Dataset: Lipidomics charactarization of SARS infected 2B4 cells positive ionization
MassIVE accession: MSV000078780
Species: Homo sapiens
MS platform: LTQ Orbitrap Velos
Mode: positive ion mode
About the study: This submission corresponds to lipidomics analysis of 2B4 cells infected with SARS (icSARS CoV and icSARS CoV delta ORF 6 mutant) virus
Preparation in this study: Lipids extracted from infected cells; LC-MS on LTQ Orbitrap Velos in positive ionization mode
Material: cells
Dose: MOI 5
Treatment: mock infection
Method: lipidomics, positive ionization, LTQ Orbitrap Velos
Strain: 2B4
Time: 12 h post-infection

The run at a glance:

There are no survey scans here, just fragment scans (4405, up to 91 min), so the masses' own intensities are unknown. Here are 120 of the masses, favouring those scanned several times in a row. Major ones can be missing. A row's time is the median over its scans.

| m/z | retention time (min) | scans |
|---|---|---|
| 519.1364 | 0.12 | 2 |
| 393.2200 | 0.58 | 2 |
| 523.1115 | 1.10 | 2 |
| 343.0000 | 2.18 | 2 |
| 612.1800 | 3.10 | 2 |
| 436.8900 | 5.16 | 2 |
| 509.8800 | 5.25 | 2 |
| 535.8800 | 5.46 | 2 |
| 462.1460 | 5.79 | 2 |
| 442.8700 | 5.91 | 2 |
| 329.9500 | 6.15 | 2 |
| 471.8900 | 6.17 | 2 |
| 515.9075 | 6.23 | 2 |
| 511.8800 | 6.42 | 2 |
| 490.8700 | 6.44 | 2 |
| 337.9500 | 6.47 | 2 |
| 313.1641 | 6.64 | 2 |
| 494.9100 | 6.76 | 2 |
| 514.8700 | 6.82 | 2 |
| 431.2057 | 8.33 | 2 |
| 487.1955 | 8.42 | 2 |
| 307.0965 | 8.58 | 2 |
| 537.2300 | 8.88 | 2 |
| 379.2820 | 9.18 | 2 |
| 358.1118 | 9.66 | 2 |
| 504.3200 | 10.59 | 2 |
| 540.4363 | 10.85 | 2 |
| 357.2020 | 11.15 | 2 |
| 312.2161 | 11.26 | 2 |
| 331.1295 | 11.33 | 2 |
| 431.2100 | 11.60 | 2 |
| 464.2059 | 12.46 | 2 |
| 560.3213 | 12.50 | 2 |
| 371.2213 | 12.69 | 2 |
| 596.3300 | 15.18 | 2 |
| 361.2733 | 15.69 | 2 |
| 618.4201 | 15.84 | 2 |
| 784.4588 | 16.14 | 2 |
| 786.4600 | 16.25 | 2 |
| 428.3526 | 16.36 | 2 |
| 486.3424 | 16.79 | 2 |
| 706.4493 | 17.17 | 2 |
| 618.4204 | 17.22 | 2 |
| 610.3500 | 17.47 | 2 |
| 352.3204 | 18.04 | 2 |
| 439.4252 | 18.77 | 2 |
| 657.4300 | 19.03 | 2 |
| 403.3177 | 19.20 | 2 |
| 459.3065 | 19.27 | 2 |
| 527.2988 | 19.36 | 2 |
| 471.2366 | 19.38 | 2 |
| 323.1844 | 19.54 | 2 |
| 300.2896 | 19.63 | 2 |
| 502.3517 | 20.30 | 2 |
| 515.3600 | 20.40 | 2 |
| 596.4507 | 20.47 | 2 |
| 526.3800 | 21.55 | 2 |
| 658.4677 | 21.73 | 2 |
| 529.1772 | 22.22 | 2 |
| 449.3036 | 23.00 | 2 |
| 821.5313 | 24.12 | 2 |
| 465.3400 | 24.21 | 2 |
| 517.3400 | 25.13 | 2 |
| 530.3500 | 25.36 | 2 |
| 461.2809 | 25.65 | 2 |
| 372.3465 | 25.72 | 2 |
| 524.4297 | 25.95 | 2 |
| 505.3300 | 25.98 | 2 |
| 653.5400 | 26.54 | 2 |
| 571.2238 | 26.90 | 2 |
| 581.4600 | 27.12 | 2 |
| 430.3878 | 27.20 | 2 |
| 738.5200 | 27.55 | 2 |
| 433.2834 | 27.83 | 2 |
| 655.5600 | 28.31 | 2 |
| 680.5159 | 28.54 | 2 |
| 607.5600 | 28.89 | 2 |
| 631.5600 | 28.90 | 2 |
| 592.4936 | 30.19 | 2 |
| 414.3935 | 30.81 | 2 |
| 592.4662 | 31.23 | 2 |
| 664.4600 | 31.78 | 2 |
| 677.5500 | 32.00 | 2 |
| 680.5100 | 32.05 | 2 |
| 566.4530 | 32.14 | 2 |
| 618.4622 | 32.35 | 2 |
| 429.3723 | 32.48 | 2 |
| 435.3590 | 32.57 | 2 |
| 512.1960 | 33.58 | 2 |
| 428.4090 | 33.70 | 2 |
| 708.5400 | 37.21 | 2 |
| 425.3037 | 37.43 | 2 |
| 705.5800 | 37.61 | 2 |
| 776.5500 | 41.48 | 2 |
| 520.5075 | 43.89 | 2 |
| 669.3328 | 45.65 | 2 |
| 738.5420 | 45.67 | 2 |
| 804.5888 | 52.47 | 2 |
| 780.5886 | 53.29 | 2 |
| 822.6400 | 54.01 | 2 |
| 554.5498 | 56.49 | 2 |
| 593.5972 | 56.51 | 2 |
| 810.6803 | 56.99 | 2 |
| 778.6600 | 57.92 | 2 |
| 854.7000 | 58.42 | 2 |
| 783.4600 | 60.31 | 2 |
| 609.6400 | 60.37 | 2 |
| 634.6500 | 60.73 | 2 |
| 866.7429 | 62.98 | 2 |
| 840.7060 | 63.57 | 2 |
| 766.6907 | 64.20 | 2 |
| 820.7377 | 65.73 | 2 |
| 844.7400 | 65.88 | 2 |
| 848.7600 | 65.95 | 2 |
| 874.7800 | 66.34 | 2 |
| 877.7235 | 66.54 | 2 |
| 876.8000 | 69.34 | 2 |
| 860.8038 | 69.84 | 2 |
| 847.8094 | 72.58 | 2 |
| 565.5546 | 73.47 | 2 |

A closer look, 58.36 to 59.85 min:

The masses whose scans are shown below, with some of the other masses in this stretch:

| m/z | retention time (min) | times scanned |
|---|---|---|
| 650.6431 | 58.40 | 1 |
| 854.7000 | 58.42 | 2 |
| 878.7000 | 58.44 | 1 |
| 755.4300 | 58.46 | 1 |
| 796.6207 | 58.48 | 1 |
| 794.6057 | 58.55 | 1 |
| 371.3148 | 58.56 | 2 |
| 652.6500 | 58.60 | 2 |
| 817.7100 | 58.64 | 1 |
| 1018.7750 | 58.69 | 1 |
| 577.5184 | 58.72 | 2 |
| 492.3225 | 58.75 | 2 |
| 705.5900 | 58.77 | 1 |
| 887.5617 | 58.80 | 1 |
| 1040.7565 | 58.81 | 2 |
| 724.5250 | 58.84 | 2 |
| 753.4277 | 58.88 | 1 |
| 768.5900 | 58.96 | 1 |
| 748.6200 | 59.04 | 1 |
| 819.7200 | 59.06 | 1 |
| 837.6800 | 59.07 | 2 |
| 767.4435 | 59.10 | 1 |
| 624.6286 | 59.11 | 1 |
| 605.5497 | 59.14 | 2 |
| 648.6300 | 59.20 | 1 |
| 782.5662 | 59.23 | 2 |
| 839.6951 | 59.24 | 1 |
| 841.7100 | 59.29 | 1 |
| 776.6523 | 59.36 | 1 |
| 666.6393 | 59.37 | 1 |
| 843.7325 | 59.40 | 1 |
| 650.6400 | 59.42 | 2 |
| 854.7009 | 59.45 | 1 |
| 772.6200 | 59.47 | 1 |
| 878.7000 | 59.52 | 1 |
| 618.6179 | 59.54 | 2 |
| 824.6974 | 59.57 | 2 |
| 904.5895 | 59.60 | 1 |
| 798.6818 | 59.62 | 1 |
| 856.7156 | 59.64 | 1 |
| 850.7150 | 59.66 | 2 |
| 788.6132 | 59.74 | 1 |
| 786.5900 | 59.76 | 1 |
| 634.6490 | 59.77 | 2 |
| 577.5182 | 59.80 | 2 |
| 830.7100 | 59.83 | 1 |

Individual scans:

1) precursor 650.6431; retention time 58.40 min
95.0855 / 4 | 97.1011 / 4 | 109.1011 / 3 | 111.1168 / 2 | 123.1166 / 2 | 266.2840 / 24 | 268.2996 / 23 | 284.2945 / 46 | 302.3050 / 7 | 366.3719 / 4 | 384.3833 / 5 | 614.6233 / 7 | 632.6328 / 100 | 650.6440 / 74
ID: Tentatively the lipid Cer 42:1;O2 (C42H83NO3, [M+H]+). Confidence 0.51.
Assigned peaks:
95.0855 C7H11+
266.2840 C18H36N+
268.2996 C18H38N+
284.2945 C18H38NO+
302.3050 C18H40NO2+
384.3833 C24H50NO2+
614.6233 C42H80NO+ loss of 2 H2O
632.6328 C42H82NO2+ loss of H2O
650.6440 precursor

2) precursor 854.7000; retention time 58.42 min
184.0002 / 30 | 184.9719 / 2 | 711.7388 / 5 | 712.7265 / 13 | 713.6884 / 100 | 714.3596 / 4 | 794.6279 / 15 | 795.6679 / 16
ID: Tentative composition C50H97NO7P+. This scan alone may not settle the call.

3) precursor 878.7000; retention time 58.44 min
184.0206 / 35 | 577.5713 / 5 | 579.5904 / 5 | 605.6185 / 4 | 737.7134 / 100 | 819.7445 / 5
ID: Tentative composition C52H97NO7P+. This scan alone may not settle the call. Confidence 0.59.
Assigned peaks:
577.5713 C42H73+
737.7134 C51H93O2+

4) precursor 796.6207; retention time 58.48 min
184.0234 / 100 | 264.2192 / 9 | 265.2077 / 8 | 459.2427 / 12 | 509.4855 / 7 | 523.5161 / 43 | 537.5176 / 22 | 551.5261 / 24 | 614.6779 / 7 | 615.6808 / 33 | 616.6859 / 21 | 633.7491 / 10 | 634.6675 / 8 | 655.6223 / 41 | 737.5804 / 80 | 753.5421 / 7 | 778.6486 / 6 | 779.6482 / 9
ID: Tentative composition C46H87NO7P+.

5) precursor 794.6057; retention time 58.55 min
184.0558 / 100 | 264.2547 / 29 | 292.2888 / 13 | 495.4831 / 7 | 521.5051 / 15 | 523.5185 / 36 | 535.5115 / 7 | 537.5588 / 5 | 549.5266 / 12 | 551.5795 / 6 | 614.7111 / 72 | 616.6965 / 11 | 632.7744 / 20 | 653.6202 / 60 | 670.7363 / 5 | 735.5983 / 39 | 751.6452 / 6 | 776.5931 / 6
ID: The ion is C46H85NO7P+. This scan alone may not settle the call. Much of the strong signal is not assigned to this ion.

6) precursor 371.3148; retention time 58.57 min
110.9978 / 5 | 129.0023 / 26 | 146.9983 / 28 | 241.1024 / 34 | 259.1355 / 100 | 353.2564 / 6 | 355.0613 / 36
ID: The ion is C22H43O4+. This scan alone may not settle the call. Much of the strong signal is not assigned to this ion.

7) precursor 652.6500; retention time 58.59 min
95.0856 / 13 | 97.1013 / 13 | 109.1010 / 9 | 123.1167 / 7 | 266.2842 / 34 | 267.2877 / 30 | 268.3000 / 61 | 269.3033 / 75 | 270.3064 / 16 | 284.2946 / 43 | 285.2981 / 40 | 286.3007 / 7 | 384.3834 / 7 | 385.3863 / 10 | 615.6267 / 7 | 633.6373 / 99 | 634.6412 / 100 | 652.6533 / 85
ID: Tentative composition C42H84NO3+. The selected precursor is its M+2 isotope peak.

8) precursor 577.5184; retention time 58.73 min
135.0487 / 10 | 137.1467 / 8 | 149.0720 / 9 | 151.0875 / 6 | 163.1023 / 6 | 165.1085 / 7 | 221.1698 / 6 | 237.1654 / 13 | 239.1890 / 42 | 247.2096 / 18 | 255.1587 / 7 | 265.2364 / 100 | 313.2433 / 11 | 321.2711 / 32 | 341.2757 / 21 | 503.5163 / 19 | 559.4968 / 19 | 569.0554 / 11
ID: Tentative composition C37H69O4+. This scan alone may not settle the call. Much of the strong signal is not assigned to this ion.

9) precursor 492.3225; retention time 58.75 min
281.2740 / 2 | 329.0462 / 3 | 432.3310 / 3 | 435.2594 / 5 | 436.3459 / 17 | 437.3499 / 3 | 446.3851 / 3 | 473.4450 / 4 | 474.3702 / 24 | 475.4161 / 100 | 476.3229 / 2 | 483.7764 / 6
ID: Tentative composition C28H47NO4P+. Another ion of the same compound would help confirm this. Much of the strong signal is not assigned to this ion.

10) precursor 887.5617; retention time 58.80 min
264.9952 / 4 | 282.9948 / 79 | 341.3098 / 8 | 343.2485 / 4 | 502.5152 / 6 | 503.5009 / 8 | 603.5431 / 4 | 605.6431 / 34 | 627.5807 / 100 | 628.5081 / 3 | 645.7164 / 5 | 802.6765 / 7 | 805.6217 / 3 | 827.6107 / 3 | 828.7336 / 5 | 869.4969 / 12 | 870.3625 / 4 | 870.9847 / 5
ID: Tentatively the lipid PI 38:4 (C47H83O13P, [M+H]+). Confidence 0.56.
Assigned peaks:
627.5807 C39H80O3P+

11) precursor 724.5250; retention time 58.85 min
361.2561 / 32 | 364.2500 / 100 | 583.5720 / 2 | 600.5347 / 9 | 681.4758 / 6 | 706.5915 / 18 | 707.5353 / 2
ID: The ion is C41H75NO7P+. This scan alone may not settle the call.

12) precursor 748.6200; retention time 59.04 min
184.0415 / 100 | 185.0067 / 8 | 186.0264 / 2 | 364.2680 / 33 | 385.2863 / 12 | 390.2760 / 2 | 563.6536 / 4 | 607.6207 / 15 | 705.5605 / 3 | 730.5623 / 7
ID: Tentative composition C42H87NO7P+. This scan alone may not settle the call. Much of the strong signal is not assigned to this ion.

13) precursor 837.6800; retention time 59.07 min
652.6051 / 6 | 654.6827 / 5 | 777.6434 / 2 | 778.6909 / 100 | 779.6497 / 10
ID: The ion is C47H95N2NaO6P+. This scan alone may not settle the call.

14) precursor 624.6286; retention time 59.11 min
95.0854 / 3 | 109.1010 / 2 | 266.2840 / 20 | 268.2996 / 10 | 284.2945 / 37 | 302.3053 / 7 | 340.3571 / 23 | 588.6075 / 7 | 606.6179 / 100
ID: Cer 40:0;O2, C40H81NO3, [M+H]+ (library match). Belongs to ceramide.
Assigned peaks:
95.0854 C7H11+
109.1010 C8H13+
266.2840 C18H36N+
268.2996 C18H38N+
284.2945 C18H38NO+
302.3053 C18H40NO2+
340.3571 C22H46NO+
588.6075 C40H78NO+ loss of 2 H2O
606.6179 C40H80NO2+ loss of H2O

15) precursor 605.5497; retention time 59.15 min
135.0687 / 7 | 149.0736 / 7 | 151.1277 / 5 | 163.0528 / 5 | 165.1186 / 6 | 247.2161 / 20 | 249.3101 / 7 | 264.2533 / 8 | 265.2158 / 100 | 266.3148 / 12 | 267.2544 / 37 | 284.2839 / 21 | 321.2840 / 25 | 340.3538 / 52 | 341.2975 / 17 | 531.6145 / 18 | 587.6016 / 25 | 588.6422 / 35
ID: The ion is C39H73O4+. This scan alone may not settle the call.

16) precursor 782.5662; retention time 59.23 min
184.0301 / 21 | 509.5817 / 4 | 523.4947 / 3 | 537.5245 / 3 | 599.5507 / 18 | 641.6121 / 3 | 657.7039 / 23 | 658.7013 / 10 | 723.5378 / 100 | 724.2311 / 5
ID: Tentative composition C42H82NNaO8P+.

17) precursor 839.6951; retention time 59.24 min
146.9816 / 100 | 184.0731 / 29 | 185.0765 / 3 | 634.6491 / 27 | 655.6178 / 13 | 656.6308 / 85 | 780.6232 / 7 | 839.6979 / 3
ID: Ion C47H97N2NaO6P+, likely [M+Na]+ of C47H97N2O6P; structure open. Confidence 0.71. Likely class: Sphingolipids. This scan alone may not settle the call.
Assigned peaks:
146.9816 C2H5NaO4P+
634.6491 C42H84NO2+
780.6232 C44H88NNaO6P+ loss of C3H9N
839.6979 precursor

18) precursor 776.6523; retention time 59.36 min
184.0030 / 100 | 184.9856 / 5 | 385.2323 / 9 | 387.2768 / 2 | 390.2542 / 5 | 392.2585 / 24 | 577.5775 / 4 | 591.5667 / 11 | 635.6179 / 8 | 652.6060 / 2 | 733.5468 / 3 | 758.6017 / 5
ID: Tentative composition C44H91NO7P+. This scan alone may not settle the call.

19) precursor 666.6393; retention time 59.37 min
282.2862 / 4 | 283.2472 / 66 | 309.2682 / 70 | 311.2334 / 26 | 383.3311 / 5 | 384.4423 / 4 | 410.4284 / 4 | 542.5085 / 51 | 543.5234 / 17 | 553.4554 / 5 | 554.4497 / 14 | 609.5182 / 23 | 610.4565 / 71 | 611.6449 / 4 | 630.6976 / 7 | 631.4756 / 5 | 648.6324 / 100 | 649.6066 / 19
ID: Tentative composition C42H84NO4+.

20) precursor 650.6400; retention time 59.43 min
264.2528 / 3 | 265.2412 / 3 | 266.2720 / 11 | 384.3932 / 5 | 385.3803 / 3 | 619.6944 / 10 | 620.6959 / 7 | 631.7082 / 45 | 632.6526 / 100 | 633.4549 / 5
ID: The ion is C42H84NO3+. This scan alone may not settle the call. Much of the strong signal is not assigned to this ion.

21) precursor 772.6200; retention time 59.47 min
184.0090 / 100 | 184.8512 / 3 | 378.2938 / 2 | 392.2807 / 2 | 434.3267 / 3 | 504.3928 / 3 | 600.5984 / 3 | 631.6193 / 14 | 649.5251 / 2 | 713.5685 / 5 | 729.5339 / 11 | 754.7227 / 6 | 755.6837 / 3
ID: Tentative composition C44H87NO7P+.

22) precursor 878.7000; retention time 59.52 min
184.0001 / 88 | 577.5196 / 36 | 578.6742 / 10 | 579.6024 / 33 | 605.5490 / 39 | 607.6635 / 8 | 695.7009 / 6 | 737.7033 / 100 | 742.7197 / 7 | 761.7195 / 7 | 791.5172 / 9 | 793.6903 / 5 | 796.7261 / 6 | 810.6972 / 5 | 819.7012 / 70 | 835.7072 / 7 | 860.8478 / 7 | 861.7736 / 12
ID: Tentative composition C52H97NO7P+. This scan alone may not settle the call. Confidence 0.75.
Assigned peaks:
184.0001 C3H7NO6P+
577.5196 C37H69O4+
605.5490 C39H73O4+
819.7012 C51H96O5P+ loss of CHNO2

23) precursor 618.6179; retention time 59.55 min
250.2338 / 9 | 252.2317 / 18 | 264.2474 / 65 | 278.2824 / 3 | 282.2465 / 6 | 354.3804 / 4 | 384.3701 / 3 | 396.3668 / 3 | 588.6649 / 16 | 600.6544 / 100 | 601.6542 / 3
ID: The ion is C41H80NO2+. This scan alone may not settle the call. Much of the strong signal is not assigned to this ion.

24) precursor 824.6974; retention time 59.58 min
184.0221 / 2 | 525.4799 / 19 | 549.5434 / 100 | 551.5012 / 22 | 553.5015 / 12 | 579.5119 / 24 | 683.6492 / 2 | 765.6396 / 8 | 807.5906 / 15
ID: Tentative composition C49H94NO8+. This scan alone may not settle the call.

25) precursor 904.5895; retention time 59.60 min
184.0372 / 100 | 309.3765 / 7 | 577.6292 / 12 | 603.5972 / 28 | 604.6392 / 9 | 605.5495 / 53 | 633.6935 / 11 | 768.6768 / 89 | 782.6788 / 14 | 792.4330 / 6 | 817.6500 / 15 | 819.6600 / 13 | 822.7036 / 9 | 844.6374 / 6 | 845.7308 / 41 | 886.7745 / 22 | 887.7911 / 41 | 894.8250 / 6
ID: Tentative composition C47H87NO13P+.

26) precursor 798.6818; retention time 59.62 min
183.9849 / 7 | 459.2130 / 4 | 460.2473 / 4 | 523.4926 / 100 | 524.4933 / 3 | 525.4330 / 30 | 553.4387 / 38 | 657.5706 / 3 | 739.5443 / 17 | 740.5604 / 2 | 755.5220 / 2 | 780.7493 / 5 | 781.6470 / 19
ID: Tentative composition C47H92NO8+. This scan alone may not settle the call.

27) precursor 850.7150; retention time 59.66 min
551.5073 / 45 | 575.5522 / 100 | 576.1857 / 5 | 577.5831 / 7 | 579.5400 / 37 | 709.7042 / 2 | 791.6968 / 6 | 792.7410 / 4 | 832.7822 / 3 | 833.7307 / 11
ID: Tentative composition C51H96NO8+. This scan alone may not settle the call.

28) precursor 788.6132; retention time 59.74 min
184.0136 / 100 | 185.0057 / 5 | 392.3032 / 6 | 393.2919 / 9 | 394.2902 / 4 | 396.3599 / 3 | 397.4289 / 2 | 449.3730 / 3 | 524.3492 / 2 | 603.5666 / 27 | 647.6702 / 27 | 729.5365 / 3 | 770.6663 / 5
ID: Tentative composition C44H87NO8P+. This scan alone may not settle the call. Confidence 0.63.

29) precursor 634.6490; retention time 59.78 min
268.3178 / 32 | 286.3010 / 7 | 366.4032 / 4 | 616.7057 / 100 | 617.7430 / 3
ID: Tentative composition C42H84NO2+. This scan alone may not settle the call. Much of the strong signal is not assigned to this ion.

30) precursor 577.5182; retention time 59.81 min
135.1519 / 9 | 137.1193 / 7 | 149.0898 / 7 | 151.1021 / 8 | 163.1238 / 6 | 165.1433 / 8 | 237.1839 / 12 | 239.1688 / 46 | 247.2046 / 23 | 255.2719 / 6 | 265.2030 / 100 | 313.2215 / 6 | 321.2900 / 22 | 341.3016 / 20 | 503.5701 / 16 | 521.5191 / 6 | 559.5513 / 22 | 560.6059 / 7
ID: The ion is C37H69O4+. This scan alone may not settle the call. Much of the strong signal is not assigned to this ion.

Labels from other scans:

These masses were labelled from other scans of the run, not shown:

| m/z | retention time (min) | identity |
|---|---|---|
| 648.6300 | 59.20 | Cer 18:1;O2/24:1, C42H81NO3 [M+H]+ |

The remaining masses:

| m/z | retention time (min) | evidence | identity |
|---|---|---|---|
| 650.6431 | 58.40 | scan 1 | tentatively Cer 42:1;O2, C42H83NO3 [M+H]+ |
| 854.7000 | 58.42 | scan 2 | tentatively C50H97NO7P+ |
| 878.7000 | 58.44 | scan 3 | tentatively C52H97NO7P+ |
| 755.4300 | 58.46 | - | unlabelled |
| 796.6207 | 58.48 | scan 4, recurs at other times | tentatively C46H87NO7P+ (perhaps background, or a peak's tail) |
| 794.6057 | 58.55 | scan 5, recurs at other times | probably C46H85NO7P+ (the spectrum may be mixed) (perhaps background, or a peak's tail) |
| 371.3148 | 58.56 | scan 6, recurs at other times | probably C22H43O4+ (the spectrum may be mixed) (perhaps background, or a peak's tail) |
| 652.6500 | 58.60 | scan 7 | perhaps an isotope peak of C42H84NO3+ |
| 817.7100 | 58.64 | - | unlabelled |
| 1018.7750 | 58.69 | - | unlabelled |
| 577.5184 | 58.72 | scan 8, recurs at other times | tentatively C37H69O4+ (the spectrum may be mixed) (perhaps background, or a peak's tail) |
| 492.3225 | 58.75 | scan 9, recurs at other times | tentatively C28H47NO4P+ (the spectrum may be mixed) (perhaps background, or a peak's tail) |
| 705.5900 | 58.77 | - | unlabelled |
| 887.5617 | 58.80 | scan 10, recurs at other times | tentatively PI 38:4, C47H83O13P [M+H]+ (perhaps background, or a peak's tail) |
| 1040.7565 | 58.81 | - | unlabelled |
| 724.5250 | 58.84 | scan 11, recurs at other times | probably C41H75NO7P+ (perhaps background, or a peak's tail) |
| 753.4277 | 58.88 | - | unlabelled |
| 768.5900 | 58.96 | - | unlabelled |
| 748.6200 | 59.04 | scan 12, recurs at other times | tentatively C42H87NO7P+ (the spectrum may be mixed) (perhaps background, or a peak's tail) |
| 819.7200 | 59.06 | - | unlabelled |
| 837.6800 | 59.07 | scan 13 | probably C47H95N2NaO6P+ |
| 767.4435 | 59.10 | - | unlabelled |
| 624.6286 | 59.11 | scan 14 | putatively Cer 40:0;O2, C40H81NO3 [M+H]+ |
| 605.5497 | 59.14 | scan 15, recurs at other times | probably C39H73O4+ (perhaps background, or a peak's tail) |
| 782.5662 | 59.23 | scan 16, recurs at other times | tentatively C42H82NNaO8P+ (perhaps background, or a peak's tail) |
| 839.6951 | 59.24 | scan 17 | probably C47H97N2O6P [M+Na]+ |
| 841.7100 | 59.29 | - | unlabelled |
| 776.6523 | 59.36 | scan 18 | tentatively C44H91NO7P+ |
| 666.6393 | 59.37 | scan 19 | tentatively C42H84NO4+ |
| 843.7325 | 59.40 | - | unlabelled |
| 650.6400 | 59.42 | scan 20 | probably C42H84NO3+ (the spectrum may be mixed) |
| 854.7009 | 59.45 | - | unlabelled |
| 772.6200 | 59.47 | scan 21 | tentatively C44H87NO7P+ |
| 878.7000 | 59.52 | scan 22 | tentatively C52H97NO7P+ |
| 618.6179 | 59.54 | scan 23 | probably C41H80NO2+ (the spectrum may be mixed) |
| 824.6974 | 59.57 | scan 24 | tentatively C49H94NO8+ |
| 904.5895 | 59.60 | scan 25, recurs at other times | tentatively C47H87NO13P+ (perhaps background, or a peak's tail) |
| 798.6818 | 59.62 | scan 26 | tentatively C47H92NO8+ |
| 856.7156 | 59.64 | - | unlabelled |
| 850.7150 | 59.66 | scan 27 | tentatively C51H96NO8+ |
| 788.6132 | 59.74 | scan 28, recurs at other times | tentatively C44H87NO8P+ (perhaps background, or a peak's tail) |
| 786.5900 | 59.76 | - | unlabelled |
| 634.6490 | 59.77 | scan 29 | tentatively C42H84NO2+ (the spectrum may be mixed) |
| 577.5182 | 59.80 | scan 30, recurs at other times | probably C37H69O4+ (the spectrum may be mixed) (perhaps background, or a peak's tail) |
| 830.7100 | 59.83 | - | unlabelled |